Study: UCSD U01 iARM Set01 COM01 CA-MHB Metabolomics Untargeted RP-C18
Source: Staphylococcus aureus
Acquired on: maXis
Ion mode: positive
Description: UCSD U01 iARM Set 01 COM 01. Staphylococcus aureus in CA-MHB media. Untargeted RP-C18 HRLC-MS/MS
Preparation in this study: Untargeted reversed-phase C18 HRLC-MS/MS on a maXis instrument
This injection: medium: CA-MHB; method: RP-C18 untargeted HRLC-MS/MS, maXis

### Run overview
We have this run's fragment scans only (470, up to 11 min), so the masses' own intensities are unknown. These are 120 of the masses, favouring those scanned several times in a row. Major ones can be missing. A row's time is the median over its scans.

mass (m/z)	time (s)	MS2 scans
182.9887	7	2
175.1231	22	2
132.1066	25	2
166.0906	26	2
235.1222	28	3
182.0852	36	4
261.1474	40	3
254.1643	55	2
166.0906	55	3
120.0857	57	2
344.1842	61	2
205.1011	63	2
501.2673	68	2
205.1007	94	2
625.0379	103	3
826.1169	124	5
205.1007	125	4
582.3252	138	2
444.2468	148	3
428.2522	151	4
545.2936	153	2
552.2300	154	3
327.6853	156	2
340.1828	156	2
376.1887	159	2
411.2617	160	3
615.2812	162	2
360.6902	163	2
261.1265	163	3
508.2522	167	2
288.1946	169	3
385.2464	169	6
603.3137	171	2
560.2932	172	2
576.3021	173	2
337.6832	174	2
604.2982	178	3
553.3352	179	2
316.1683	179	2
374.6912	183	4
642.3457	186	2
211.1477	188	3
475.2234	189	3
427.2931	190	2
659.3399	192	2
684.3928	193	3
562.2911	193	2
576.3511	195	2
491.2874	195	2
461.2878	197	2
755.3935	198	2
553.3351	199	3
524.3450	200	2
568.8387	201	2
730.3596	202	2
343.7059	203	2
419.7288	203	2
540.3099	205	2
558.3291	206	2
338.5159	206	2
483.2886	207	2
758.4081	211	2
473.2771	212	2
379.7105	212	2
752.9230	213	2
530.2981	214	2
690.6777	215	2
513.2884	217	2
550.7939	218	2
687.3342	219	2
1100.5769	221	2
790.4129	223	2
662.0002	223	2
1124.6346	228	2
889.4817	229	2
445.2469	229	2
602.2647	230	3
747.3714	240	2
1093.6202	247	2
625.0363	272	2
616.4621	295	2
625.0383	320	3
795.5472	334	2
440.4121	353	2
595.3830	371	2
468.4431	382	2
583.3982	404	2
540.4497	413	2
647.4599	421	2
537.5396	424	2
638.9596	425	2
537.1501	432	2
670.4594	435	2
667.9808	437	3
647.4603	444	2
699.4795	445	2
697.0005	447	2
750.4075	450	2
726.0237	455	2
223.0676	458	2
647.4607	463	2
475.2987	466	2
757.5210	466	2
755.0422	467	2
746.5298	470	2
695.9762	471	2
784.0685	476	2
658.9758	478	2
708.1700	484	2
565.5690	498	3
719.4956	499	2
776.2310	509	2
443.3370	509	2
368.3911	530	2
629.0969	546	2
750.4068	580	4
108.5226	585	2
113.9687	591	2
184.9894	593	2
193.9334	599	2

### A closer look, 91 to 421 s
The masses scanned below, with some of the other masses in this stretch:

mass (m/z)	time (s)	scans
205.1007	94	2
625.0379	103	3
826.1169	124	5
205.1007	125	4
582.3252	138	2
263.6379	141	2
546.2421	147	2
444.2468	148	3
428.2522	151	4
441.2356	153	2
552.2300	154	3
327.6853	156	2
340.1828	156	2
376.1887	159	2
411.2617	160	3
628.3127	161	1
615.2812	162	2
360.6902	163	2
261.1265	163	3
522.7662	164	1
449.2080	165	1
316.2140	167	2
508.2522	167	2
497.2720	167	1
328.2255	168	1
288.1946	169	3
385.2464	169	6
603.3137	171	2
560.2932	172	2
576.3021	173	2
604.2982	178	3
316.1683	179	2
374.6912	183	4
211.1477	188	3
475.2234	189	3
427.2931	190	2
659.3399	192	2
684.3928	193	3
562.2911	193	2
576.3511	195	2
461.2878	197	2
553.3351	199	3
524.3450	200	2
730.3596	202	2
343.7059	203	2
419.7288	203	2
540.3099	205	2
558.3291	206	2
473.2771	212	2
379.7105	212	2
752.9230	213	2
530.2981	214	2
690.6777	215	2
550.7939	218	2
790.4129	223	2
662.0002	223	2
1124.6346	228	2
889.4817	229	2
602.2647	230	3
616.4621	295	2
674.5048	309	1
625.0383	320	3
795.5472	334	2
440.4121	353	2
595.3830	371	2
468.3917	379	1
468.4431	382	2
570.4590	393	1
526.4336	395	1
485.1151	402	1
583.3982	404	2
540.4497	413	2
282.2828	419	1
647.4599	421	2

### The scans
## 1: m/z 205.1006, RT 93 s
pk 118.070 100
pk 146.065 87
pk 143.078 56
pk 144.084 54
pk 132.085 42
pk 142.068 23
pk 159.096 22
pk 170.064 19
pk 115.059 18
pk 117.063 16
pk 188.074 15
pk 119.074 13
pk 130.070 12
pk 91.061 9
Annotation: Ion C11H13N2O2+, likely [M+H]+ of C11H12N2O2; structure open. Some main peaks are unassigned, so the spectrum may be mixed.

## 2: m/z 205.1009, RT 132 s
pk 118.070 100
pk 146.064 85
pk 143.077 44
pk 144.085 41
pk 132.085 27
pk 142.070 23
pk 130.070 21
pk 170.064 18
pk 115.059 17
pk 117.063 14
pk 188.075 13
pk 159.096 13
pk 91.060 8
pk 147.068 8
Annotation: Ion formula C11H13N2O2+; adduct and structure open. Some main peaks are unassigned, so the spectrum may be mixed.

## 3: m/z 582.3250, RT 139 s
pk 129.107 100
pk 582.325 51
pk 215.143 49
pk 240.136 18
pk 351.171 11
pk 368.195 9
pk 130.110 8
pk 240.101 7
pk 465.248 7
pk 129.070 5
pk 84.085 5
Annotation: Ion C26H44N7O8+, likely [M+H]+ of C26H43N7O8; structure open.

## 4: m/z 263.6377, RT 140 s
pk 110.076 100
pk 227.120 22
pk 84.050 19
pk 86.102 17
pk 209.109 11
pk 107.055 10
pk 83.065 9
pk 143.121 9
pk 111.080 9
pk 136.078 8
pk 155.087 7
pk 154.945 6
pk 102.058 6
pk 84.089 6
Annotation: Unknown.

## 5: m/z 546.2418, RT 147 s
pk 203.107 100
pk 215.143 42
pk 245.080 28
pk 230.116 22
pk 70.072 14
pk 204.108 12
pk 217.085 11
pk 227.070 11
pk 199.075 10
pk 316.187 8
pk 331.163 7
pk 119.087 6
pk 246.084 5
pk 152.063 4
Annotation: Ion C22H36N5O11+, likely [M+H]+ of C22H35N5O11; structure open.
Fragment ions:
- m/z 199.075 C13H11O2+
- m/z 203.107 C13H15O2+
- m/z 215.143 C15H19O+
- m/z 217.085 C13H13O3+
- m/z 227.070 C14H11O3+
- m/z 316.187 C14H26N3O5+
Possible structures for C22H35N5O11 [M+H]+ (probability):
- CC(C)C(NC(=O)C(CCC(=O)O)NC(=O)C(N)CC(=O)O)C(=O)N1CCCC1C(=O)NC(CO)C(=O)O (in silico), p=0.13
- CC(C)C(NC(=O)C(CC(=O)O)NC(=O)C(N)CCC(=O)O)C(=O)N1CCCC1C(=O)NC(CO)C(=O)O (in silico), p=0.04
- other, p=0.83

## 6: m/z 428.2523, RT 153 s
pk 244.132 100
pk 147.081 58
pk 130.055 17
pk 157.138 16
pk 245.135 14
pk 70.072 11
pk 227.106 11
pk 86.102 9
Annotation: Ion C19H34N5O6+, likely [M+H]+ of C19H33N5O6; structure open. Likely class: Polypeptides. A better scan would help confirm this.
Fragment ions:
- m/z 147.081 C10H11O+
- m/z 227.106 C15H15O2+
Possible structures for C19H33N5O6 [M+H]+ (probability):
- CCC(C)C(NC(=O)C(C)N)C(=O)N1CCCC1C(=O)NC(CCC(N)=O)C(=O)O (in silico), p=0.07
- CC(C)CC(NC(=O)C(C)N)C(=O)N1CCCC1C(=O)NC(CCC(N)=O)C(=O)O (in silico), p=0.04
- other, p=0.89

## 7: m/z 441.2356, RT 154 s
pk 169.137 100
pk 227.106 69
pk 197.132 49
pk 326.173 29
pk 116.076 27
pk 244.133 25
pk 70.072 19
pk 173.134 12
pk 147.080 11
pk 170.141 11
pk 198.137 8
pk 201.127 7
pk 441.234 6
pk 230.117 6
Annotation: Ion C20H33N4O7+, likely [M+H]+ of C20H32N4O7; structure open. Likely class: Polypeptides.
Fragment ions:
- m/z 147.080 C10H11O+
- m/z 173.134 C13H17+
- m/z 197.132 C15H17+
- m/z 201.127 C14H17O+
- m/z 227.106 C15H15O2+
- m/z 230.117 C14H16NO2+
- m/z 244.133 C15H18NO2+ loss of C5H15N3O5
- m/z 326.173 C15H24N3O5+ loss of C5H9NO2
- m/z 441.234 C20H33N4O7+ precursor
Possible structures for C20H32N4O7 [M+H]+ (probability):
- CC(C)C(NC(=O)C1CCCN1)C(=O)NC(CCC(=O)O)C(=O)N1CCCC1C(=O)O (in silico), p=0.22
- other, p=0.78

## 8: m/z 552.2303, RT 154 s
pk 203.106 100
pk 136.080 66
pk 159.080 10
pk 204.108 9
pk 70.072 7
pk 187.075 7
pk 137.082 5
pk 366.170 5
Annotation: Tentatively CC(NC(=O)C(N)CC(=O)O)C(=O)NC(Cc1ccc(O)cc1)C(=O)N1CCCC1C(=O)NC(CO)C(=O)O or a related isomer (C24H33N5O10, [M+H]+). Likely class: Polypeptides.
Fragment ions:
- m/z 159.080 C11H11O+
- m/z 187.075 C12H11O2+
- m/z 203.106 C13H15O2+
- m/z 366.170 C22H24NO4+ loss of C2H10N4O6

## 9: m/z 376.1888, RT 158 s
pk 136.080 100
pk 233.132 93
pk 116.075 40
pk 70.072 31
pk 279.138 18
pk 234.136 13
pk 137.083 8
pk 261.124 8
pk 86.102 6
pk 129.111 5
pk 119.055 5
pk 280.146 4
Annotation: Ion formula C19H26N3O5+; adduct and structure open. Some main peaks are unassigned, so the spectrum may be mixed.

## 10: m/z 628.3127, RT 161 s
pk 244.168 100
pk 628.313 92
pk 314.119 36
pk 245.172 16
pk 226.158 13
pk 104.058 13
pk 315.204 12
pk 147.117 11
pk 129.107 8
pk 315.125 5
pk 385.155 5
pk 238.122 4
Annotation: Ion C27H46N7O8S+, likely [M+H]+ of C27H45N7O8S; structure open.
Fragment ions:
- m/z 147.117 C11H15+
- m/z 226.158 C16H20N+
- m/z 385.155 C16H25N4O5S+
- m/z 628.313 C27H46N7O8S+ precursor
Possible structures for C27H45N7O8S [M+H]+ (probability):
- CSCCC(NC(=O)C(C)NC(=O)C1CCC(=O)N1)C(=O)NC(C)C(=O)N1CCCC1C(=O)NC(CCCCN)C(=O)O (in silico), p=0.19
- other, p=0.81

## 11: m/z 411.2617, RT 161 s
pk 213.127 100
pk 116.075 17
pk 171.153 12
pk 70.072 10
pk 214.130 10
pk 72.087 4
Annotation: Likely CC(C)C(N)C(=O)NC(C(=O)N1CCCC1C(=O)N1CCCC1C(=O)O)C(C)C or a close isomer (C20H34N4O5, [M+H]+).
Fragment ions:
- m/z 213.127 C15H17O+

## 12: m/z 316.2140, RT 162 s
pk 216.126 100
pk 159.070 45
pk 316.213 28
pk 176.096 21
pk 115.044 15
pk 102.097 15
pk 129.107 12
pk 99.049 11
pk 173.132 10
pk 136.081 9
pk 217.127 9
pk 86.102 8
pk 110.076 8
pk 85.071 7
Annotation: Tentative composition C16H30NO5+. Some main peaks are unassigned, so the spectrum may be mixed.

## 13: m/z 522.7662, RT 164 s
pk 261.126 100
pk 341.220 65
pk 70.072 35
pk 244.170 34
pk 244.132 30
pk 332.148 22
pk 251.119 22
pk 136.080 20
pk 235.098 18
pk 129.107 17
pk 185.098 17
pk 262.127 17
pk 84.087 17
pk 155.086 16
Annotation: Not annotated.

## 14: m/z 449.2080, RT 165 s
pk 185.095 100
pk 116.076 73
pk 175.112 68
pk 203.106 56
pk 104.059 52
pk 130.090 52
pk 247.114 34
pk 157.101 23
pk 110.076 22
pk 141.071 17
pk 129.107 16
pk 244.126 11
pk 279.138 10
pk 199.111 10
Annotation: Tentatively CSCCC(NC(=O)C(NC(=O)C(N)C(C)O)C(C)O)C(=O)N1CCCC1C(=O)O or a related isomer (C18H32N4O7S, [M+H]+). Likely class: Carboxylic acids and derivatives.
Fragment ions:
- m/z 141.071 C11H9+
- m/z 157.101 C12H13+
- m/z 175.112 C12H15O+
- m/z 185.095 C13H13O+
- m/z 199.111 C14H15O+
- m/z 247.114 C15H19OS+
- m/z 279.138 C11H23N2O4S+ loss of C7H10N2O3

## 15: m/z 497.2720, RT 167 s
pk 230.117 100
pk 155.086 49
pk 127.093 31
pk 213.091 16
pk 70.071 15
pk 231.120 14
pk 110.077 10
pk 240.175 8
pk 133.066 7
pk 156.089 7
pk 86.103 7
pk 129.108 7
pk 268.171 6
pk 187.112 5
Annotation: Tentative composition C22H37N6O7+.
Fragment ions:
- m/z 133.066 C9H9O+
- m/z 155.086 C12H11+
- m/z 187.112 C13H15O+
- m/z 213.091 C14H13O2+
- m/z 230.117 C14H16NO2+
- m/z 240.175 C17H22N+
- m/z 268.171 C18H22NO+
Possible structures for C22H36N6O7 [M+H]+ (probability):
- CCC(C)C(NC(=O)C1CCCN1C(=O)CN)C(=O)N1CCCC1C(=O)NC(CC(N)=O)C(=O)O, p=0.14
- other, p=0.86

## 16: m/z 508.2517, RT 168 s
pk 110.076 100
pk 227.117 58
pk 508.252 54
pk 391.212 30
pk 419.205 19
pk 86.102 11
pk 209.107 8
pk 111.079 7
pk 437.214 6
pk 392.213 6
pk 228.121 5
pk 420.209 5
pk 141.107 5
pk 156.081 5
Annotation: Ion C22H34N7O7+, likely [M+H]+ of C22H33N7O7; structure open.

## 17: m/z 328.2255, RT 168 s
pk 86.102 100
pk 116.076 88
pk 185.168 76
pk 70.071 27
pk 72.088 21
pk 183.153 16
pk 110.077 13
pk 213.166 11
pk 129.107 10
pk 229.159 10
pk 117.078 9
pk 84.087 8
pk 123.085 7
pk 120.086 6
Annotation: Tentative composition C16H30N3O4+. Some main peaks are unassigned, so the spectrum may be mixed.

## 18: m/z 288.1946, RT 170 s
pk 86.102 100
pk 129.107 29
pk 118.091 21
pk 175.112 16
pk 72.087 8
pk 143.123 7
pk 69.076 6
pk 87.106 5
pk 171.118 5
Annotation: Tentative composition C13H26N3O4+. A better scan would help confirm this. Some main peaks are unassigned, so the spectrum may be mixed.

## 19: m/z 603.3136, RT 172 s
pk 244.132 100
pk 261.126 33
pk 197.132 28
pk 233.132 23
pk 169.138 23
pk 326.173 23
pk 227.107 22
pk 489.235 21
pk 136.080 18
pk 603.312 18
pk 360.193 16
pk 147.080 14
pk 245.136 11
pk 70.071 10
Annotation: Likely CC(C)C(N)C(=O)N1CCCC1C(=O)NC(Cc1ccc(O)cc1)C(=O)N1CCCC1C(=O)NC(CCC(N)=O)C(=O)O or a close isomer (C29H42N6O8, [M+H]+). Likely class: Polypeptides. A better scan would help confirm this.
Fragment ions:
- m/z 147.080 C10H11O+
- m/z 197.132 C15H17+
- m/z 227.107 C15H15O2+
- m/z 233.132 C18H17+
- m/z 360.193 C19H26N3O4+
- m/z 489.235 C24H33N4O7+ loss of C5H10N2O
- m/z 603.312 C29H43N6O8+ precursor

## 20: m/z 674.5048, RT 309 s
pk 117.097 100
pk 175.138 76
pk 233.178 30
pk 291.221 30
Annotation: Tentative composition C33H72NO12+. A better scan would help confirm this. Some main peaks are unassigned, so the spectrum may be mixed.

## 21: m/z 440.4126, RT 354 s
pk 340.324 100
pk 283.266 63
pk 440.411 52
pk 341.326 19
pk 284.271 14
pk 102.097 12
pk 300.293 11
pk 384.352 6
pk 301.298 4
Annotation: Ion formula C27H54NO3+; adduct and structure open. A better scan would help confirm this.

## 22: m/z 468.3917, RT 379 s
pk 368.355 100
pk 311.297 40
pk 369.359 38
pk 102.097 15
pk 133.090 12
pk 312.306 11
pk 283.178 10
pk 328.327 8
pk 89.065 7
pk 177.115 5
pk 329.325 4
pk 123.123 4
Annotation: Tentative composition C24H54NO7+. The call may need more than this one scan.
Fragment ions:
- m/z 368.355 C23H46NO2+

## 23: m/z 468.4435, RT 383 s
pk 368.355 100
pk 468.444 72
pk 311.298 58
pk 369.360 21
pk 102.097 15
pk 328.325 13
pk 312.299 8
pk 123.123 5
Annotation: Ion formula C29H58NO3+; adduct and structure open. A better scan would help confirm this.

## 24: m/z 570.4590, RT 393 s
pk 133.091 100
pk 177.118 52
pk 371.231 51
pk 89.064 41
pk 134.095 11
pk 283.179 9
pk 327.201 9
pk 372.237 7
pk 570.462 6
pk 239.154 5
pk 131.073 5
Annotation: Ion formula C29H64NO9+; adduct and structure open. A better scan would help confirm this. Some main peaks are unassigned, so the spectrum may be mixed.

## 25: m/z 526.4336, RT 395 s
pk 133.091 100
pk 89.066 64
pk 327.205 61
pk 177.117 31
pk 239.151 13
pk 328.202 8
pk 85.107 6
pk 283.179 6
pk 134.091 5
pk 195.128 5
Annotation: Ion formula C27H60NO8+; adduct and structure open. A better scan would help confirm this. Some main peaks are unassigned, so the spectrum may be mixed.

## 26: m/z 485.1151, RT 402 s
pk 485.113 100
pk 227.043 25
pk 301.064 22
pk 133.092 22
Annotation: Tentative composition C23H21F3N2NaO3S+. This ion alone may not settle the call.

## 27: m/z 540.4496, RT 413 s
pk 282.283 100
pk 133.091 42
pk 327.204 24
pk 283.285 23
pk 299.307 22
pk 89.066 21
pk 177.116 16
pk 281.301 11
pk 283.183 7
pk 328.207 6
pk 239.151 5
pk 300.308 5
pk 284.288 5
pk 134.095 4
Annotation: Tentative composition C28H62NO8+. Some main peaks are unassigned, so the spectrum may be mixed.

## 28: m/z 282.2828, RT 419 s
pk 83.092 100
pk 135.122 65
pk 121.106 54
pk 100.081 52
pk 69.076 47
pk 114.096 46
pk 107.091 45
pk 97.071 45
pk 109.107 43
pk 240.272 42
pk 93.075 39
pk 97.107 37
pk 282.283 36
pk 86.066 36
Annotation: Tentative composition C18H36NO+. A better scan would help confirm this. Some main peaks are unassigned, so the spectrum may be mixed.

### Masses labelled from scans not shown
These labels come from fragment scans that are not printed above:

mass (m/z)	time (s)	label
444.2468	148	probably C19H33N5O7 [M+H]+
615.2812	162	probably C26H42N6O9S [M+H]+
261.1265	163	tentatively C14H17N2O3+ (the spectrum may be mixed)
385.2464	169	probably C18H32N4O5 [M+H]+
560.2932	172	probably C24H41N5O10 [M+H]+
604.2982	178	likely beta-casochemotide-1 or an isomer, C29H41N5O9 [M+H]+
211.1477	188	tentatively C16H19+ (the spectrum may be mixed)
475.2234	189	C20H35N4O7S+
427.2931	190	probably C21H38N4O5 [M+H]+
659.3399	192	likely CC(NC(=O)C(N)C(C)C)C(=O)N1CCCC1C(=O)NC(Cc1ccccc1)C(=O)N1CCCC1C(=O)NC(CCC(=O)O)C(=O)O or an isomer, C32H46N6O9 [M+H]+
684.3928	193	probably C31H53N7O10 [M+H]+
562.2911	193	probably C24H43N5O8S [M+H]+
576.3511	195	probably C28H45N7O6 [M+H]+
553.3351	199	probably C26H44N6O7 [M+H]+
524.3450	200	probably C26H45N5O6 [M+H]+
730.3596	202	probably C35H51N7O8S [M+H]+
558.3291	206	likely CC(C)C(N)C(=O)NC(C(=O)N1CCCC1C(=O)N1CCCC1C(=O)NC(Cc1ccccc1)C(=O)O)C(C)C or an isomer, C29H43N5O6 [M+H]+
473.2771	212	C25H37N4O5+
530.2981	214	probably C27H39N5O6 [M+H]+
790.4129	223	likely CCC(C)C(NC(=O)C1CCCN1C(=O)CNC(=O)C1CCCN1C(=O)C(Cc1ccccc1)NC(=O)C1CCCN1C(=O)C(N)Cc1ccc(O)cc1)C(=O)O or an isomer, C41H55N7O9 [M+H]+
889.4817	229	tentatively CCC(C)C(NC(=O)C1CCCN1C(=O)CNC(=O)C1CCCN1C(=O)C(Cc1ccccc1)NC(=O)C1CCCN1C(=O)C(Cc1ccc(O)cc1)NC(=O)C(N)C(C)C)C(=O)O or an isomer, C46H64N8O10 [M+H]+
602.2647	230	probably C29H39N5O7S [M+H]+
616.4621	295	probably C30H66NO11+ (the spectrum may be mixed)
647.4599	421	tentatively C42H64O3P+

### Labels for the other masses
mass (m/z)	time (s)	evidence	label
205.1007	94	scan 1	probably C11H12N2O2 [M+H]+ (the spectrum may be mixed)
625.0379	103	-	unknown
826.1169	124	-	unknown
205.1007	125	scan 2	probably C11H13N2O2+ (the spectrum may be mixed)
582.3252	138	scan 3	probably C26H43N7O8 [M+H]+
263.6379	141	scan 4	unknown
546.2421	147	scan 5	probably C22H35N5O11 [M+H]+
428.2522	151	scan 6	probably C19H33N5O6 [M+H]+
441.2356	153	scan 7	probably C20H32N4O7 [M+H]+
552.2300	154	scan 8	tentatively CC(NC(=O)C(N)CC(=O)O)C(=O)NC(Cc1ccc(O)cc1)C(=O)N1CCCC1C(=O)NC(CO)C(=O)O or an isomer, C24H33N5O10 [M+H]+
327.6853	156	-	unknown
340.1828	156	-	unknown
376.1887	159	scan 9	probably C19H26N3O5+ (the spectrum may be mixed)
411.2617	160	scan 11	likely CC(C)C(N)C(=O)NC(C(=O)N1CCCC1C(=O)N1CCCC1C(=O)O)C(C)C or an isomer, C20H34N4O5 [M+H]+
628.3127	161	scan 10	probably C27H45N7O8S [M+H]+
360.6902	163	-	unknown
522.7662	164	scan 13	unknown
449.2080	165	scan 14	tentatively CSCCC(NC(=O)C(NC(=O)C(N)C(C)O)C(C)O)C(=O)N1CCCC1C(=O)O or an isomer, C18H32N4O7S [M+H]+
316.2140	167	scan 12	tentatively C16H30NO5+ (the spectrum may be mixed)
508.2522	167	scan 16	probably C22H33N7O7 [M+H]+
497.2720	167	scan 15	tentatively C22H37N6O7+
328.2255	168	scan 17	tentatively C16H30N3O4+ (the spectrum may be mixed)
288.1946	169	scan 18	tentatively C13H26N3O4+ (the spectrum may be mixed)
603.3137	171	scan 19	likely CC(C)C(N)C(=O)N1CCCC1C(=O)NC(Cc1ccc(O)cc1)C(=O)N1CCCC1C(=O)NC(CCC(N)=O)C(=O)O or an isomer, C29H42N6O8 [M+H]+
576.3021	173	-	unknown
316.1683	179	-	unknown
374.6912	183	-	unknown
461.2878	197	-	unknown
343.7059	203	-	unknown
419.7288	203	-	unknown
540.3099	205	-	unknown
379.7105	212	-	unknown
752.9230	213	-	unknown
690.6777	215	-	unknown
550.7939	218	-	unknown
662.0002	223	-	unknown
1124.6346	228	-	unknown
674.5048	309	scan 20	tentatively C33H72NO12+ (the spectrum may be mixed)
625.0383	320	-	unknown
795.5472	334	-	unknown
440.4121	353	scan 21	probably C27H54NO3+
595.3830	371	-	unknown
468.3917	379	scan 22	tentatively C24H54NO7+
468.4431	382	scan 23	probably C29H58NO3+
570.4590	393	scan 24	probably C29H64NO9+ (the spectrum may be mixed)
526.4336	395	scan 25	probably C27H60NO8+ (the spectrum may be mixed)
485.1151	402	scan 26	tentatively C23H21F3N2NaO3S+
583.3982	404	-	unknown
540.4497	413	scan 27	tentatively C28H62NO8+ (the spectrum may be mixed)
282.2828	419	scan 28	tentatively C18H36NO+ (the spectrum may be mixed)